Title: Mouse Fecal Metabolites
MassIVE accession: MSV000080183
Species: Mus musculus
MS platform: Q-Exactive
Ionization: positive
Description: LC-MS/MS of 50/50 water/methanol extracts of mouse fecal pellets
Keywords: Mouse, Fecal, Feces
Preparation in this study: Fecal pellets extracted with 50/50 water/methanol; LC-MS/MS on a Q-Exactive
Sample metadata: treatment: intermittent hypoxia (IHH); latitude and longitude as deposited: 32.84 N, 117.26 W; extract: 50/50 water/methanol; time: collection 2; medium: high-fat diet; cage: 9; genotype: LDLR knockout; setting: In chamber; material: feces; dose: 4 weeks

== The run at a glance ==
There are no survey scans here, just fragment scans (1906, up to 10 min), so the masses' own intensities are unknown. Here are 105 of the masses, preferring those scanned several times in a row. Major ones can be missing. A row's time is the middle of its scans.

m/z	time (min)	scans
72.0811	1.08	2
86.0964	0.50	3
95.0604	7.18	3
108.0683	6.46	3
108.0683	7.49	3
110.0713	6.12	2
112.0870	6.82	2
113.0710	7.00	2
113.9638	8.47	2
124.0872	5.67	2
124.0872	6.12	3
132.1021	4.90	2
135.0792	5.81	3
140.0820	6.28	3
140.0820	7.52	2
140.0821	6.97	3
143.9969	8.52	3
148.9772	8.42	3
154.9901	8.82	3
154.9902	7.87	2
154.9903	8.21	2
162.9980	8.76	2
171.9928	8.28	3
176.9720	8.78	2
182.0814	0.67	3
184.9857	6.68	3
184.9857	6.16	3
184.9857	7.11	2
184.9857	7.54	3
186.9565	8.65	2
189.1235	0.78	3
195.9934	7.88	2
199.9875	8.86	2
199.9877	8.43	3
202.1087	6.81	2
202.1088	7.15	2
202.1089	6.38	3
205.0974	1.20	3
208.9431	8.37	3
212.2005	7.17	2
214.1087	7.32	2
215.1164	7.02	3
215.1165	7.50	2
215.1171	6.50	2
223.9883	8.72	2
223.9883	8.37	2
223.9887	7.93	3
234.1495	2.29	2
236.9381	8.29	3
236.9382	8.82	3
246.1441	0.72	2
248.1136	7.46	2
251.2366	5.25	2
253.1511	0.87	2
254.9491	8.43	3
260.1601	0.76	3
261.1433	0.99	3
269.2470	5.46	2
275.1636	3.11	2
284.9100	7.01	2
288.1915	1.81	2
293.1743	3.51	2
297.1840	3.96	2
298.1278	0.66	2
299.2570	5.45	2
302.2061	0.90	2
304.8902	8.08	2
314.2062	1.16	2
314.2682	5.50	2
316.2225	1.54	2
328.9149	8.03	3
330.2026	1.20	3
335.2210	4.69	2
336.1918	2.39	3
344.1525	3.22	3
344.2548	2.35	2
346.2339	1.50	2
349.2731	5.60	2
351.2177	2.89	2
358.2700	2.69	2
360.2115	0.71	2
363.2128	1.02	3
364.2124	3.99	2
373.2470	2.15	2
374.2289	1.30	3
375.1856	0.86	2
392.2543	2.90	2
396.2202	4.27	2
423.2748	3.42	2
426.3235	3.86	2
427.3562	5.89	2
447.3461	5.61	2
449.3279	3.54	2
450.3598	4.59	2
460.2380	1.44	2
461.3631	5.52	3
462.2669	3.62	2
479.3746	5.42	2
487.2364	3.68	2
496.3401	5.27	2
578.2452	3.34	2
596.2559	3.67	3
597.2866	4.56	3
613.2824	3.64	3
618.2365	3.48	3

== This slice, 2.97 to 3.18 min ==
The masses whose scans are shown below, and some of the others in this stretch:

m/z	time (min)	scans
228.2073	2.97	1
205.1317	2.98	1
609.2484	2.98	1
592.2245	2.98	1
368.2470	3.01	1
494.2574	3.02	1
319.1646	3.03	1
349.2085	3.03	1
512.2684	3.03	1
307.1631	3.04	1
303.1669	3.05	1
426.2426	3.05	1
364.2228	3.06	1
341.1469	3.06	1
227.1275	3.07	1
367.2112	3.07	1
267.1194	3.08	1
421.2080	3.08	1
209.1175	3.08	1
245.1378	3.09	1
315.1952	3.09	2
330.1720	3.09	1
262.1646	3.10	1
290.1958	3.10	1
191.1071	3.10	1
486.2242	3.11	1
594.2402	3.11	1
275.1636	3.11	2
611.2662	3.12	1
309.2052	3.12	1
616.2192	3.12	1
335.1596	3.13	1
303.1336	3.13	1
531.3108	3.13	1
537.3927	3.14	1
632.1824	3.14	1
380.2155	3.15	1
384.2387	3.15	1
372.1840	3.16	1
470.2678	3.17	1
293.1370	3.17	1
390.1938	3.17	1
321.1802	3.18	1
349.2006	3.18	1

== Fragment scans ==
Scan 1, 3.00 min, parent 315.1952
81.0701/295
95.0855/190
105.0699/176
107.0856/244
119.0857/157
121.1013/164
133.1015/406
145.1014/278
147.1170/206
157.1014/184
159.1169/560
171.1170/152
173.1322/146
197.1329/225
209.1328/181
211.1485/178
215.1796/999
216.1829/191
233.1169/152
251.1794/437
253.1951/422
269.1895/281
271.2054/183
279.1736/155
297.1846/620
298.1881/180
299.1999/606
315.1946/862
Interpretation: Neutral losses: H2O to 297.1846, CO2 to 271.2054, CH2O2 to 269.1895, CH2O2 + H2O to 251.1794. Fragments with one fitting formula: 173.1322 C13H17+, 171.1170 C13H15+, 159.1169 C12H15+, 157.1014 C12H13+, 147.1170 C11H15+, 145.1014 C11H13+, 133.1015 C10H13+, 121.1013 C9H13+, 119.0857 C9H11+, 107.0856 C8H11+, 105.0699 C8H9+, 95.0855 C7H11+, 81.0701 C6H9+. No confident formula. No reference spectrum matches.

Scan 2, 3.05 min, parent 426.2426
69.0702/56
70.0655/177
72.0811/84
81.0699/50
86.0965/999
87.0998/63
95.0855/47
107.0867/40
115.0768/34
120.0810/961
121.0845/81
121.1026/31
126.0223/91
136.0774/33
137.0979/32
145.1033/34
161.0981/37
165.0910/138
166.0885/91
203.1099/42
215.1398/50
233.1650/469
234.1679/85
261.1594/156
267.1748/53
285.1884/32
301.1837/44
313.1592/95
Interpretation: Fragments with one fitting formula: 120.0810 C8H10N+, 86.0965 C5H12N+, 81.0699 C6H9+, 72.0811 C4H10N+, 70.0655 C4H8N+, 69.0702 C5H9+. Commonly read as 120.0810 (phenylalanine immonium), 86.0965 (leucine or isoleucine immonium), 70.0655 (proline immonium), though other structures fit. Formula candidates: C21H36N3O4S+, score 0.25. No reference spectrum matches.

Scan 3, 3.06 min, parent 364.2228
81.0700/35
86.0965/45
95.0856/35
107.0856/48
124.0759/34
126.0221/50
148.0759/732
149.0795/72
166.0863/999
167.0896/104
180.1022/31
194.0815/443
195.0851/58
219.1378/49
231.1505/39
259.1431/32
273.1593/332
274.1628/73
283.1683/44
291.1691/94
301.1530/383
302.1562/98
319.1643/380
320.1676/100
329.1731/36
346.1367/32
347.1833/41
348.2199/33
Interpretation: Tentative composition C19H30N3O4+. This scan alone may not settle the call.
Fragment ions: 86.0965: C5H12N+; 107.0856: C8H11+; 148.0759: C9H10NO+; 166.0863: C9H12NO2+ (C10H18N2O2 lost); 194.0815: C10H12NO3+ (C9H18N2O lost); 219.1378: C14H19O2+ (C5H11N3O2 lost); 273.1593: C16H21N2O2+ (C3H9NO2 lost); 291.1691: C16H23N2O3+ (C3H7NO lost); 319.1643: C17H23N2O4+ (C2H7N lost)

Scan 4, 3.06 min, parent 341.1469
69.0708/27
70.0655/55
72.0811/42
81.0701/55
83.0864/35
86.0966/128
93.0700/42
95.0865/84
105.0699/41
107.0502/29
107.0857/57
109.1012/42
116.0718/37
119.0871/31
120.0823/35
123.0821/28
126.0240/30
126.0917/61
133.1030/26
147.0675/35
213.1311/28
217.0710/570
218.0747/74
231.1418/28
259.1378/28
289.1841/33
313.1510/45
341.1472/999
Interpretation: Tentative composition C17H22N2NaO4+. This scan alone may not settle the call.
Fragment ions: 69.0708: C5H9+; 70.0655: C4H8N+; 72.0811: C4H10N+; 81.0701: C6H9+; 83.0864: C6H11+; 86.0966: C5H12N+; 93.0700: C7H9+; 95.0865: C7H11+; 105.0699: C8H9+; 107.0857: C8H11+; 109.1012: C8H13+; 126.0917: C7H12NO+; 217.0710: C10H12NNaO3+•; 313.1510: C16H22N2NaO3+ (CO lost); 341.1472: C17H22N2NaO4+ precursor

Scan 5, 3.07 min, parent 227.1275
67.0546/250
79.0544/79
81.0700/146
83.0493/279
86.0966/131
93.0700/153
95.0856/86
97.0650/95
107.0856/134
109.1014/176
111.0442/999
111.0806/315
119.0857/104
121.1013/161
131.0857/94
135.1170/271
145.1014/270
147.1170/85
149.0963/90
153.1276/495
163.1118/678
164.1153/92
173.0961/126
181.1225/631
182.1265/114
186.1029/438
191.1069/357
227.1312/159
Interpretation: Formula only (level 4): ion C12H19O4+; adduct uncertain.
Fragment ions: 67.0546: C5H7+ (C7H12O4 lost); 79.0544: C6H7+ (C6H12O4 lost); 81.0700: C6H9+ (C6H10O4 lost); 83.0493: C5H7O+ (C7H12O3 lost); 93.0700: C7H9+ (C5H10O4 lost); 95.0856: C7H11+ (C5H8O4 lost); 97.0650: C6H9O+ (C6H10O3 lost); 107.0856: C8H11+ (C4H8O4 lost); 109.1014: C8H13+ (C4H6O4 lost); 111.0442: C6H7O2+ (C6H12O2 lost); 111.0806: C7H11O+ (C5H8O3 lost); 119.0857: C9H11+ (C3H8O4 lost); 121.1013: C9H13+ (C3H6O4 lost); 131.0857: C10H11+; 135.1170: C10H15+ (C2H4O4 lost); 145.1014: C11H13+; 147.1170: C11H15+ (CH4O4 lost); 149.0963: C10H13O+ (C2H6O3 lost); 153.1276: C10H17O+ (C2H2O3 lost); 163.1118: C11H15O+ (CH2O2 + H2O lost); 173.0961: C12H13O+ (3 H2O lost); 181.1225: C11H17O2+ (CH2O2 lost); 191.1069: C12H15O2+ (2 H2O lost)

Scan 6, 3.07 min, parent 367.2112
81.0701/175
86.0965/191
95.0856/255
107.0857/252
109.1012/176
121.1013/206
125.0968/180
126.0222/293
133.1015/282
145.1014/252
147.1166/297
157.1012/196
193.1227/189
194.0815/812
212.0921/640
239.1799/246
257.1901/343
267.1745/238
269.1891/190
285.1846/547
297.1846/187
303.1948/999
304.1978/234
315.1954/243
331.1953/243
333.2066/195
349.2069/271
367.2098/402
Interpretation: Neutral losses: CH2O2 + H2O to 303.1948. Fragments with one fitting formula: 157.1012 C12H13+, 147.1166 C11H15+, 145.1014 C11H13+, 133.1015 C10H13+, 125.0968 C8H13O+, 121.1013 C9H13+, 109.1012 C8H13+, 107.0857 C8H11+, 95.0856 C7H11+, 86.0965 C5H12N+, 81.0701 C6H9+. Commonly read as 86.0965 (leucine or isoleucine immonium), though other structures fit. No confident formula. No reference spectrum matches.

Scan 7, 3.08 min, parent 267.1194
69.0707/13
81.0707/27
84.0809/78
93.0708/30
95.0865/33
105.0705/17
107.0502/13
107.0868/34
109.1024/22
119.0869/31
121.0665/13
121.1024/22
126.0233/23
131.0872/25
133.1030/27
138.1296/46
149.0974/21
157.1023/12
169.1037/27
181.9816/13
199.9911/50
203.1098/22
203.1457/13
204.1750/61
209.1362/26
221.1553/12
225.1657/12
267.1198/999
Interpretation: Fragments with one fitting formula: 105.0705 C8H9+, 81.0707 C6H9+, 69.0707 C5H9+. No confident formula. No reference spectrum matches.

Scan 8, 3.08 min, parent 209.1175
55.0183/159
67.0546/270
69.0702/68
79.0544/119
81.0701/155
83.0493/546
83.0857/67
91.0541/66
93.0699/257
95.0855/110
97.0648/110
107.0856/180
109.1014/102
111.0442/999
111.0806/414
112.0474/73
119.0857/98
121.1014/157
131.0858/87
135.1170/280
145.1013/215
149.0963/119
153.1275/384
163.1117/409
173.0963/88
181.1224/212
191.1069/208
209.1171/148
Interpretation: Composition C12H17O3+; not identified further. Possibly formed in the source.
Fragment ions: 55.0183: C3H3O+ (C9H14O2 lost); 67.0546: C5H7+ (C7H10O3 lost); 69.0702: C5H9+ (C7H8O3 lost); 79.0544: C6H7+ (C6H10O3 lost); 81.0701: C6H9+ (C6H8O3 lost); 83.0493: C5H7O+ (C7H10O2 lost); 83.0857: C6H11+ (C6H6O3 lost); 91.0541: C7H7+ (C5H10O3 lost); 93.0699: C7H9+ (C5H8O3 lost); 95.0855: C7H11+ (C5H6O3 lost); 97.0648: C6H9O+ (C6H8O2 lost); 107.0856: C8H11+ (C4H6O3 lost); 109.1014: C8H13+ (C4H4O3 lost); 111.0442: C6H7O2+ (C6H10O lost); 111.0806: C7H11O+ (C5H6O2 lost); 119.0857: C9H11+ (C3H6O3 lost); 121.1014: C9H13+ (C3H4O3 lost); 131.0858: C10H11+ (C2H6O3 lost); 135.1170: C10H15+ (C2H2O3 lost); 145.1013: C11H13+ (CH2O2 + H2O lost); 149.0963: C10H13O+ (C2H4O2 lost); 153.1275: C10H17O+ (C2O2 lost); 163.1117: C11H15O+ (CH2O2 lost); 173.0963: C12H13O+ (2 H2O lost); 181.1224: C11H17O2+ (CO lost); 191.1069: C12H15O2+ (H2O lost); 209.1171: C12H17O3+ precursor

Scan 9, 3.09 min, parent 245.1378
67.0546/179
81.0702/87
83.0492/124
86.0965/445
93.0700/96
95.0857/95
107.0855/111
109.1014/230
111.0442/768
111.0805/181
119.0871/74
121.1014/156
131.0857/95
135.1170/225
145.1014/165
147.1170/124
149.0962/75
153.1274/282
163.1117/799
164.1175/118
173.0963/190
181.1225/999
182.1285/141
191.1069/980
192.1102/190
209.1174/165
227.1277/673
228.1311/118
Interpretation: Neutral losses: H2O to 227.1277, 2 H2O to 209.1174, 3 H2O to 191.1069, CH2O2 + H2O to 181.1225. Fragments with one fitting formula: 147.1170 C11H15+, 145.1014 C11H13+, 135.1170 C10H15+, 131.0857 C10H11+, 121.1014 C9H13+, 111.0805 C7H11O+, 111.0442 C6H7O2+, 109.1014 C8H13+, 107.0855 C8H11+, 95.0857 C7H11+, 93.0700 C7H9+, 86.0965 C5H12N+, 83.0492 C5H7O+, 81.0702 C6H9+, 67.0546 C5H7+. Commonly read as 86.0965 (leucine or isoleucine immonium), though other structures fit. No confident formula. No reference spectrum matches.

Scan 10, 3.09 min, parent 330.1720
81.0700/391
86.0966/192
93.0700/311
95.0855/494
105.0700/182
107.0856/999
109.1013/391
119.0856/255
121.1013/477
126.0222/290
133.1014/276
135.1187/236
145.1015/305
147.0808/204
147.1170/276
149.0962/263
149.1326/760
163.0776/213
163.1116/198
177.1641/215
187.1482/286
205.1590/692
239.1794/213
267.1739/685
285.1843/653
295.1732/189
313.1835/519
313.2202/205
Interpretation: Tentative composition C16H28NO4S+. This scan alone may not settle the call.
Fragment ions: 81.0700: C6H9+; 86.0966: C5H12N+; 93.0700: C7H9+; 95.0855: C7H11+; 105.0700: C8H9+; 107.0856: C8H11+; 109.1013: C8H13+; 119.0856: C9H11+; 121.1013: C9H13+; 126.0222: C2H8NO3S+; 133.1014: C10H13+ (C6H15NO4S lost); 145.1015: C11H13+; 147.0808: C10H11O+; 147.1170: C11H15+ (C5H13NO4S lost); 149.0962: C10H13O+ (C6H15NO3S lost); 149.1326: C11H17+ (C5H11NO4S lost); 163.1116: C11H15O+ (C5H13NO3S lost); 177.1641: C13H21+ (C3H7NO4S lost); 187.1482: C14H19+; 205.1590: C14H21O+ (C2H7NO3S lost)

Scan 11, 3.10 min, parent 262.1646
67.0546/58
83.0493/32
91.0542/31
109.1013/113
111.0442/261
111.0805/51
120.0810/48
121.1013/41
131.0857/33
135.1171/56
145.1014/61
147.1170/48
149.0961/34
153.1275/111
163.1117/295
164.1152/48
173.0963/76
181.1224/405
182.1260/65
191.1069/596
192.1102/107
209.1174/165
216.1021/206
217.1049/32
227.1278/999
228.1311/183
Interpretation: Likely formula C12H20O5 ([M+NH4]+, ion C12H24NO5+).
Fragment ions: 67.0546: C5H7+ (C7H17NO5 lost); 109.1013: C8H13+ (C4H11NO5 lost); 111.0442: C6H7O2+; 111.0805: C7H11O+ (C5H13NO4 lost); 121.1013: C9H13+; 135.1171: C10H15+; 145.1014: C11H13+; 147.1170: C11H15+; 153.1275: C10H17O+ (C2H7NO4 lost); 163.1117: C11H15O+; 173.0963: C12H13O+; 181.1224: C11H17O2+; 191.1069: C12H15O2+; 209.1174: C12H17O3+ (2 H2O + NH3 lost); 227.1278: C12H19O4+ (H2O + NH3 lost)

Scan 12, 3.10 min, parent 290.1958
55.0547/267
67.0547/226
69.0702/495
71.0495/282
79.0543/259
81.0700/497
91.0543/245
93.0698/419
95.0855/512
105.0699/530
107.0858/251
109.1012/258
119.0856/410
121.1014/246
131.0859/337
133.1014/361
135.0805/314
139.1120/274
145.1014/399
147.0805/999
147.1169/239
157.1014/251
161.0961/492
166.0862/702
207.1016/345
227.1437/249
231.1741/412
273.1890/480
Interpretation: Likely formula C14H24O5 ([M+NH4]+, ion C14H28NO5+). This scan alone may not settle the call.
Fragment ions: 55.0547: C4H7+; 67.0547: C5H7+; 69.0702: C5H9+; 71.0495: C4H7O+; 79.0543: C6H7+; 81.0700: C6H9+; 91.0543: C7H7+; 93.0698: C7H9+; 95.0855: C7H11+ (C7H17NO5 lost); 105.0699: C8H9+; 107.0858: C8H11+; 109.1012: C8H13+ (C6H15NO5 lost); 119.0856: C9H11+; 121.1014: C9H13+; 131.0859: C10H11+; 133.1014: C10H13+; 135.0805: C9H11O+; 139.1120: C9H15O+ (C5H13NO4 lost); 145.1014: C11H13+; 147.0805: C10H11O+; 147.1169: C11H15+; 157.1014: C12H13+; 161.0961: C11H13O+

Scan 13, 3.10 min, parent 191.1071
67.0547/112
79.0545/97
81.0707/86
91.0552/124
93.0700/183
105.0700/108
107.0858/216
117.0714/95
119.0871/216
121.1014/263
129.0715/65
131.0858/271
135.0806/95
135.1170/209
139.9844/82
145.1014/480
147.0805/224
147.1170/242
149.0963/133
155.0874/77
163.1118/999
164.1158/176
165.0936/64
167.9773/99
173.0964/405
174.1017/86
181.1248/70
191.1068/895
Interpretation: Composition C12H15O2+; not identified further.
Fragment ions: 67.0547: C5H7+ (C7H8O2 lost); 79.0545: C6H7+ (C6H8O2 lost); 81.0707: C6H9+ (C6H6O2 lost); 91.0552: C7H7+ (C5H8O2 lost); 93.0700: C7H9+ (C5H6O2 lost); 105.0700: C8H9+ (C4H6O2 lost); 107.0858: C8H11+ (C4H4O2 lost); 121.1014: C9H13+ (C3H2O2 lost); 131.0858: C10H11+ (C2H4O2 lost); 135.0806: C9H11O+ (C3H4O lost); 135.1170: C10H15+ (C2O2 lost); 145.1014: C11H13+ (CH2O2 lost); 147.0805: C10H11O+ (C2H4O lost); 147.1170: C11H15+ (CO2 lost); 149.0963: C10H13O+ (C2H2O lost); 163.1118: C11H15O+ (CO lost); 173.0964: C12H13O+ (H2O lost); 191.1068: C12H15O2+ precursor

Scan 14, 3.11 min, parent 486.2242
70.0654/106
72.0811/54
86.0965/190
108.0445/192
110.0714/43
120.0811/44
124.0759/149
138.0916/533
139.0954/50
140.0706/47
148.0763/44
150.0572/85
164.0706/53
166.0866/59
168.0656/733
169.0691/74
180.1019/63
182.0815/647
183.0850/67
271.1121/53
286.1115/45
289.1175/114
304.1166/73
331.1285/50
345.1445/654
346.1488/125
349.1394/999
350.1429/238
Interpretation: Fragments with one fitting formula: 138.0916 C8H12NO+, 124.0759 C7H10NO+, 108.0445 C6H6NO+, 86.0965 C5H12N+, 72.0811 C4H10N+, 70.0654 C4H8N+. Commonly read as 86.0965 (leucine or isoleucine immonium), though other structures fit. Formula candidates: C25H32N3O7+, score 0.09. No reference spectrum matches.

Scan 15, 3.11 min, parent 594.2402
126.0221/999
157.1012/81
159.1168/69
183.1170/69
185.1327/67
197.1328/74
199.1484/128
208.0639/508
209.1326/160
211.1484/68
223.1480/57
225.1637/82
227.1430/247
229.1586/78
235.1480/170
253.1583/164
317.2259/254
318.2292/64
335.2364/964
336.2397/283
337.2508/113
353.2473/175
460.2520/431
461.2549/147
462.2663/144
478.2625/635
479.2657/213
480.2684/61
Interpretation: Likely formula C26H43NO10S2 ([M+H]+, ion C26H44NO10S2+).
Fragment ions: 126.0221: C2H8NO3S+; 157.1012: C12H13+; 159.1168: C12H15+; 183.1170: C14H15+; 185.1327: C14H17+; 197.1328: C15H17+; 199.1484: C15H19+; 208.0639: C7H14NO4S+; 209.1326: C16H17+; 211.1484: C16H19+; 223.1480: C17H19+; 225.1637: C17H21+; 227.1430: C16H19O+; 229.1586: C16H21O+; 235.1480: C18H19+; 253.1583: C18H21O+; 317.2259: C24H29+; 335.2364: C24H31O+; 353.2473: C24H33O2+; 460.2520: C22H38NO9+ (C4H6OS2 lost); 478.2625: C22H40NO10+ (C4H4S2 lost)

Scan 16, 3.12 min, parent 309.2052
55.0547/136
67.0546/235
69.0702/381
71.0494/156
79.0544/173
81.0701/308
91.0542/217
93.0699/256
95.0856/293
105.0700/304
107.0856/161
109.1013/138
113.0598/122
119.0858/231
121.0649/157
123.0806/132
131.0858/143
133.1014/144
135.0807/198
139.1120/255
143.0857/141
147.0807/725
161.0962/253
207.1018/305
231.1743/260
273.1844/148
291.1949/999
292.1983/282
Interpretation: Composition C18H29O4+; not identified further.
Fragment ions: 55.0547: C4H7+; 67.0546: C5H7+; 69.0702: C5H9+; 71.0494: C4H7O+; 79.0544: C6H7+; 81.0701: C6H9+; 91.0542: C7H7+; 93.0699: C7H9+; 95.0856: C7H11+; 105.0700: C8H9+; 107.0856: C8H11+; 109.1013: C8H13+; 113.0598: C6H9O2+ (C12H20O2 lost); 119.0858: C9H11+ (C9H18O4 lost); 121.0649: C8H9O+ (C10H20O3 lost); 123.0806: C8H11O+ (C10H18O3 lost); 131.0858: C10H11+ (C8H18O4 lost); 133.1014: C10H13+ (C8H16O4 lost); 135.0807: C9H11O+ (C9H18O3 lost); 139.1120: C9H15O+ (C9H14O3 lost); 143.0857: C11H11+; 147.0807: C10H11O+ (C8H18O3 lost); 161.0962: C11H13O+ (C7H16O3 lost); 207.1018: C12H15O3+ (C6H14O lost); 231.1743: C16H23O+ (C2H6O3 lost); 273.1844: C18H25O2+ (2 H2O lost); 291.1949: C18H27O3+ (H2O lost)

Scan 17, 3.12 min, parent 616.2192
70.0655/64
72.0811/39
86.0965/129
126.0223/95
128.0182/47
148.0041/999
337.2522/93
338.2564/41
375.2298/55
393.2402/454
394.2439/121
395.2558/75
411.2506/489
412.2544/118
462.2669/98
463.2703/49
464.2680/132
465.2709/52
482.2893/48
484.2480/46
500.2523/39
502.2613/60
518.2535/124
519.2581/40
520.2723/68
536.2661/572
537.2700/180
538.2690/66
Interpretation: Likely formula C26H43NO10S2 ([M+Na]+, ion C26H43NNaO10S2+). Class: Steroids and steroid derivatives.
Fragment ions: 70.0655: C4H8N+; 86.0965: C5H12N+; 126.0223: C2H8NO3S+; 128.0182: CH6NO6+; 148.0041: C2H7NNaO3S+; 395.2558: C24H36NaO3+; 411.2506: C24H36NaO4+; 463.2703: C23H43O7S+ (C3NNaO3S lost); 502.2613: C22H41NNaO10+ (C4H2S2 lost); 518.2535: C26H41NNaO6S+ (H2O4S lost); 520.2723: C26H43NNaO6S+ (O4S lost); 536.2661: C26H43NNaO7S+ (SO3 lost)

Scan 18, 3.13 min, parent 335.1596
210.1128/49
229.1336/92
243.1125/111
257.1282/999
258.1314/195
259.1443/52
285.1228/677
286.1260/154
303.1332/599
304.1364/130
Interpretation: Likely formula C17H22N2O5 ([M+H]+, ion C17H23N2O5+).
Fragment ions: 210.1128: C11H16NO3+ (C6H7NO2 lost); 229.1336: C14H17N2O+ (C3H6O4 lost); 243.1125: C14H15N2O2+ (C3H8O3 lost); 257.1282: C15H17N2O2+ (C2H6O3 lost); 259.1443: C15H19N2O2+ (C2H4O3 lost); 285.1228: C16H17N2O3+; 303.1332: C16H19N2O4+ (CH4O lost)

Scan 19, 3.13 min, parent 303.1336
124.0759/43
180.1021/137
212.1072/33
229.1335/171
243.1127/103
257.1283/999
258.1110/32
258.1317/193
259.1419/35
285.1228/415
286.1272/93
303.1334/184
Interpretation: Composition C16H19N2O4+; not identified further.
Fragment ions: 124.0759: C7H10NO+ (C9H9NO3 lost); 180.1021: C10H14NO2+ (C6H5NO2 lost); 229.1335: C14H17N2O+ (C2H2O3 lost); 243.1127: C14H15N2O2+ (C2H4O2 lost); 257.1283: C15H17N2O2+ (CH2O2 lost); 285.1228: C16H17N2O3+ (H2O lost); 303.1334: C16H19N2O4+ precursor

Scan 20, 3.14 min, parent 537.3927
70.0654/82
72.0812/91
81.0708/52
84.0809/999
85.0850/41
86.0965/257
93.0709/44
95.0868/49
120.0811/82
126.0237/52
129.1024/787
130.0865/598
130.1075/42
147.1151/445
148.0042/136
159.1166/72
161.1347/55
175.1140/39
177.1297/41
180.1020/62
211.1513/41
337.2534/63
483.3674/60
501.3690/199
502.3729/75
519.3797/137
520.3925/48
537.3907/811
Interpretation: Likely formula C30H52N2O6 ([M+H]+, ion C30H53N2O6+).
Fragment ions: 70.0654: C4H8N+; 72.0812: C4H10N+; 81.0708: C6H9+; 84.0809: C5H10N+; 86.0965: C5H12N+; 93.0709: C7H9+; 120.0811: C8H10N+; 129.1024: C6H13N2O+; 130.0865: C6H12NO2+; 159.1166: C12H15+; 180.1020: C10H14NO2+; 483.3674: C28H51O6+ (C2H2N2 lost); 501.3690: C30H49N2O4+ (2 H2O lost); 519.3797: C30H51N2O5+ (H2O lost); 537.3907: C30H53N2O6+ precursor
Possible structures for C30H52N2O6 [M+H]+ (probability): Lys-bMCA, CC(CCC(=O)NC(CCCCN)C(=O)O)C1CCC2C3C(O)C(O)C4CC(O)CCC4(C)C3CCC12C (in silico): 0.07; Lys-CA, CC(CCC(=O)NC(CCCCN)C(=O)O)C1CCC2C3C(O)CC4CC(O)CCC4(C)C3CC(O)C12C: 0.05; other: 0.88

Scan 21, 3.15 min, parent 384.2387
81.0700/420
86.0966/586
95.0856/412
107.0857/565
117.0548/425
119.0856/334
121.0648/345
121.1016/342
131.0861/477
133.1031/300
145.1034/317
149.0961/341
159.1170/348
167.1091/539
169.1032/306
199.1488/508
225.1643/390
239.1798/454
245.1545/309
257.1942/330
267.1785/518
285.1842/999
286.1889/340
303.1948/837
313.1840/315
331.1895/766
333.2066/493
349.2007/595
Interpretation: Composition C20H34NO6+; not identified further.
Fragment ions: 81.0700: C6H9+; 95.0856: C7H11+; 107.0857: C8H11+; 117.0548: C5H9O3+; 119.0856: C9H11+; 121.0648: C8H9O+; 121.1016: C9H13+; 131.0861: C10H11+; 149.0961: C10H13O+; 159.1170: C12H15+; 199.1488: C15H19+; 225.1643: C17H21+; 239.1798: C18H23+; 285.1842: C19H25O2+; 303.1948: C19H27O3+; 331.1895: C20H27O4+ (2 H2O + NH3 lost); 349.2007: C20H29O5+ (H2O + NH3 lost)

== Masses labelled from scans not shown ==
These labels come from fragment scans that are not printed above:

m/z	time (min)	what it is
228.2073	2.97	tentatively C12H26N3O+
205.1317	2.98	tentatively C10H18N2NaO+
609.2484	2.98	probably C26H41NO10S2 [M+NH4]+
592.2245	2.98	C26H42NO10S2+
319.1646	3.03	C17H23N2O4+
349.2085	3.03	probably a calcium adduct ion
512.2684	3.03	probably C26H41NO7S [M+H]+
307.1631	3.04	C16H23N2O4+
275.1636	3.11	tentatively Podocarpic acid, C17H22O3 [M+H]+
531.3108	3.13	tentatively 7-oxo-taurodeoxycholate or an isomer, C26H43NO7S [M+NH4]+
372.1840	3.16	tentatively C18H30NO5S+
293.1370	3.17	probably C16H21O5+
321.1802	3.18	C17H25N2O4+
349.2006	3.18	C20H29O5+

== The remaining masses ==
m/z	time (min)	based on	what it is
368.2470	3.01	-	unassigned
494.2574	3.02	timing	probably [M+H-H2O]+ of the molecule that gives 512.2684 (C26H41NO7S)
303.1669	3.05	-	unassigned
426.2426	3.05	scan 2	unassigned
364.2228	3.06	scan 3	tentatively C19H30N3O4+
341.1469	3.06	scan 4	tentatively C17H22N2NaO4+
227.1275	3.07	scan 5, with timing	probably [M+H-H2O]+ of the molecule that gives 262.1646 (C12H20O5)
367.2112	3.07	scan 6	unassigned
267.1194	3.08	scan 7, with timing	probably [M+Na]+ of the molecule that gives 262.1646 (C12H20O5)
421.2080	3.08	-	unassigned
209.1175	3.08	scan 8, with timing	probably [M+H-2H2O]+ of the molecule that gives 262.1646 (C12H20O5)
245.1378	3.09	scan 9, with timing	probably [M+H]+ of the molecule that gives 262.1646 (C12H20O5)
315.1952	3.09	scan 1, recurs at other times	unassigned (perhaps background, or a peak's tail)
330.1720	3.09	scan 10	tentatively C16H28NO4S+
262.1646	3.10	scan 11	probably C12H20O5 [M+NH4]+
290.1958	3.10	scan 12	probably C14H24O5 [M+NH4]+
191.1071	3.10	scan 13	C12H15O2+
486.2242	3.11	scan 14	unassigned
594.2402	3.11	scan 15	probably C26H43NO10S2 [M+H]+
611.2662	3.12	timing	probably [M+NH4]+ of the molecule that gives 594.2402 (C26H43NO10S2)
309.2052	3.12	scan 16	C18H29O4+
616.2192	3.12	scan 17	probably C26H43NO10S2 [M+Na]+
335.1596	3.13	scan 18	probably C17H22N2O5 [M+H]+
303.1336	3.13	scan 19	C16H19N2O4+
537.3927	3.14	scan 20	probably C30H52N2O6 [M+H]+
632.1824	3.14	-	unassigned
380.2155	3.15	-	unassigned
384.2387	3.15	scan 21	C20H34NO6+
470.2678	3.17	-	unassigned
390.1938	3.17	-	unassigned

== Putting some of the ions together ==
- At 3.03 min, 2 masses probably come from one molecule, C26H41NO7S: 512.2684 [M+H]+ and 494.2574 [M+H-H2O]+.
- At 3.10 min, 5 masses probably come from one molecule, C12H20O5: 262.1646 [M+NH4]+, 245.1378 [M+H]+, 267.1194 [M+Na]+, 227.1275 [M+H-H2O]+ and 209.1175 [M+H-2H2O]+.
- At 3.11 min, 2 masses probably come from one molecule, C26H43NO10S2: 594.2402 [M+H]+ and 611.2662 [M+NH4]+.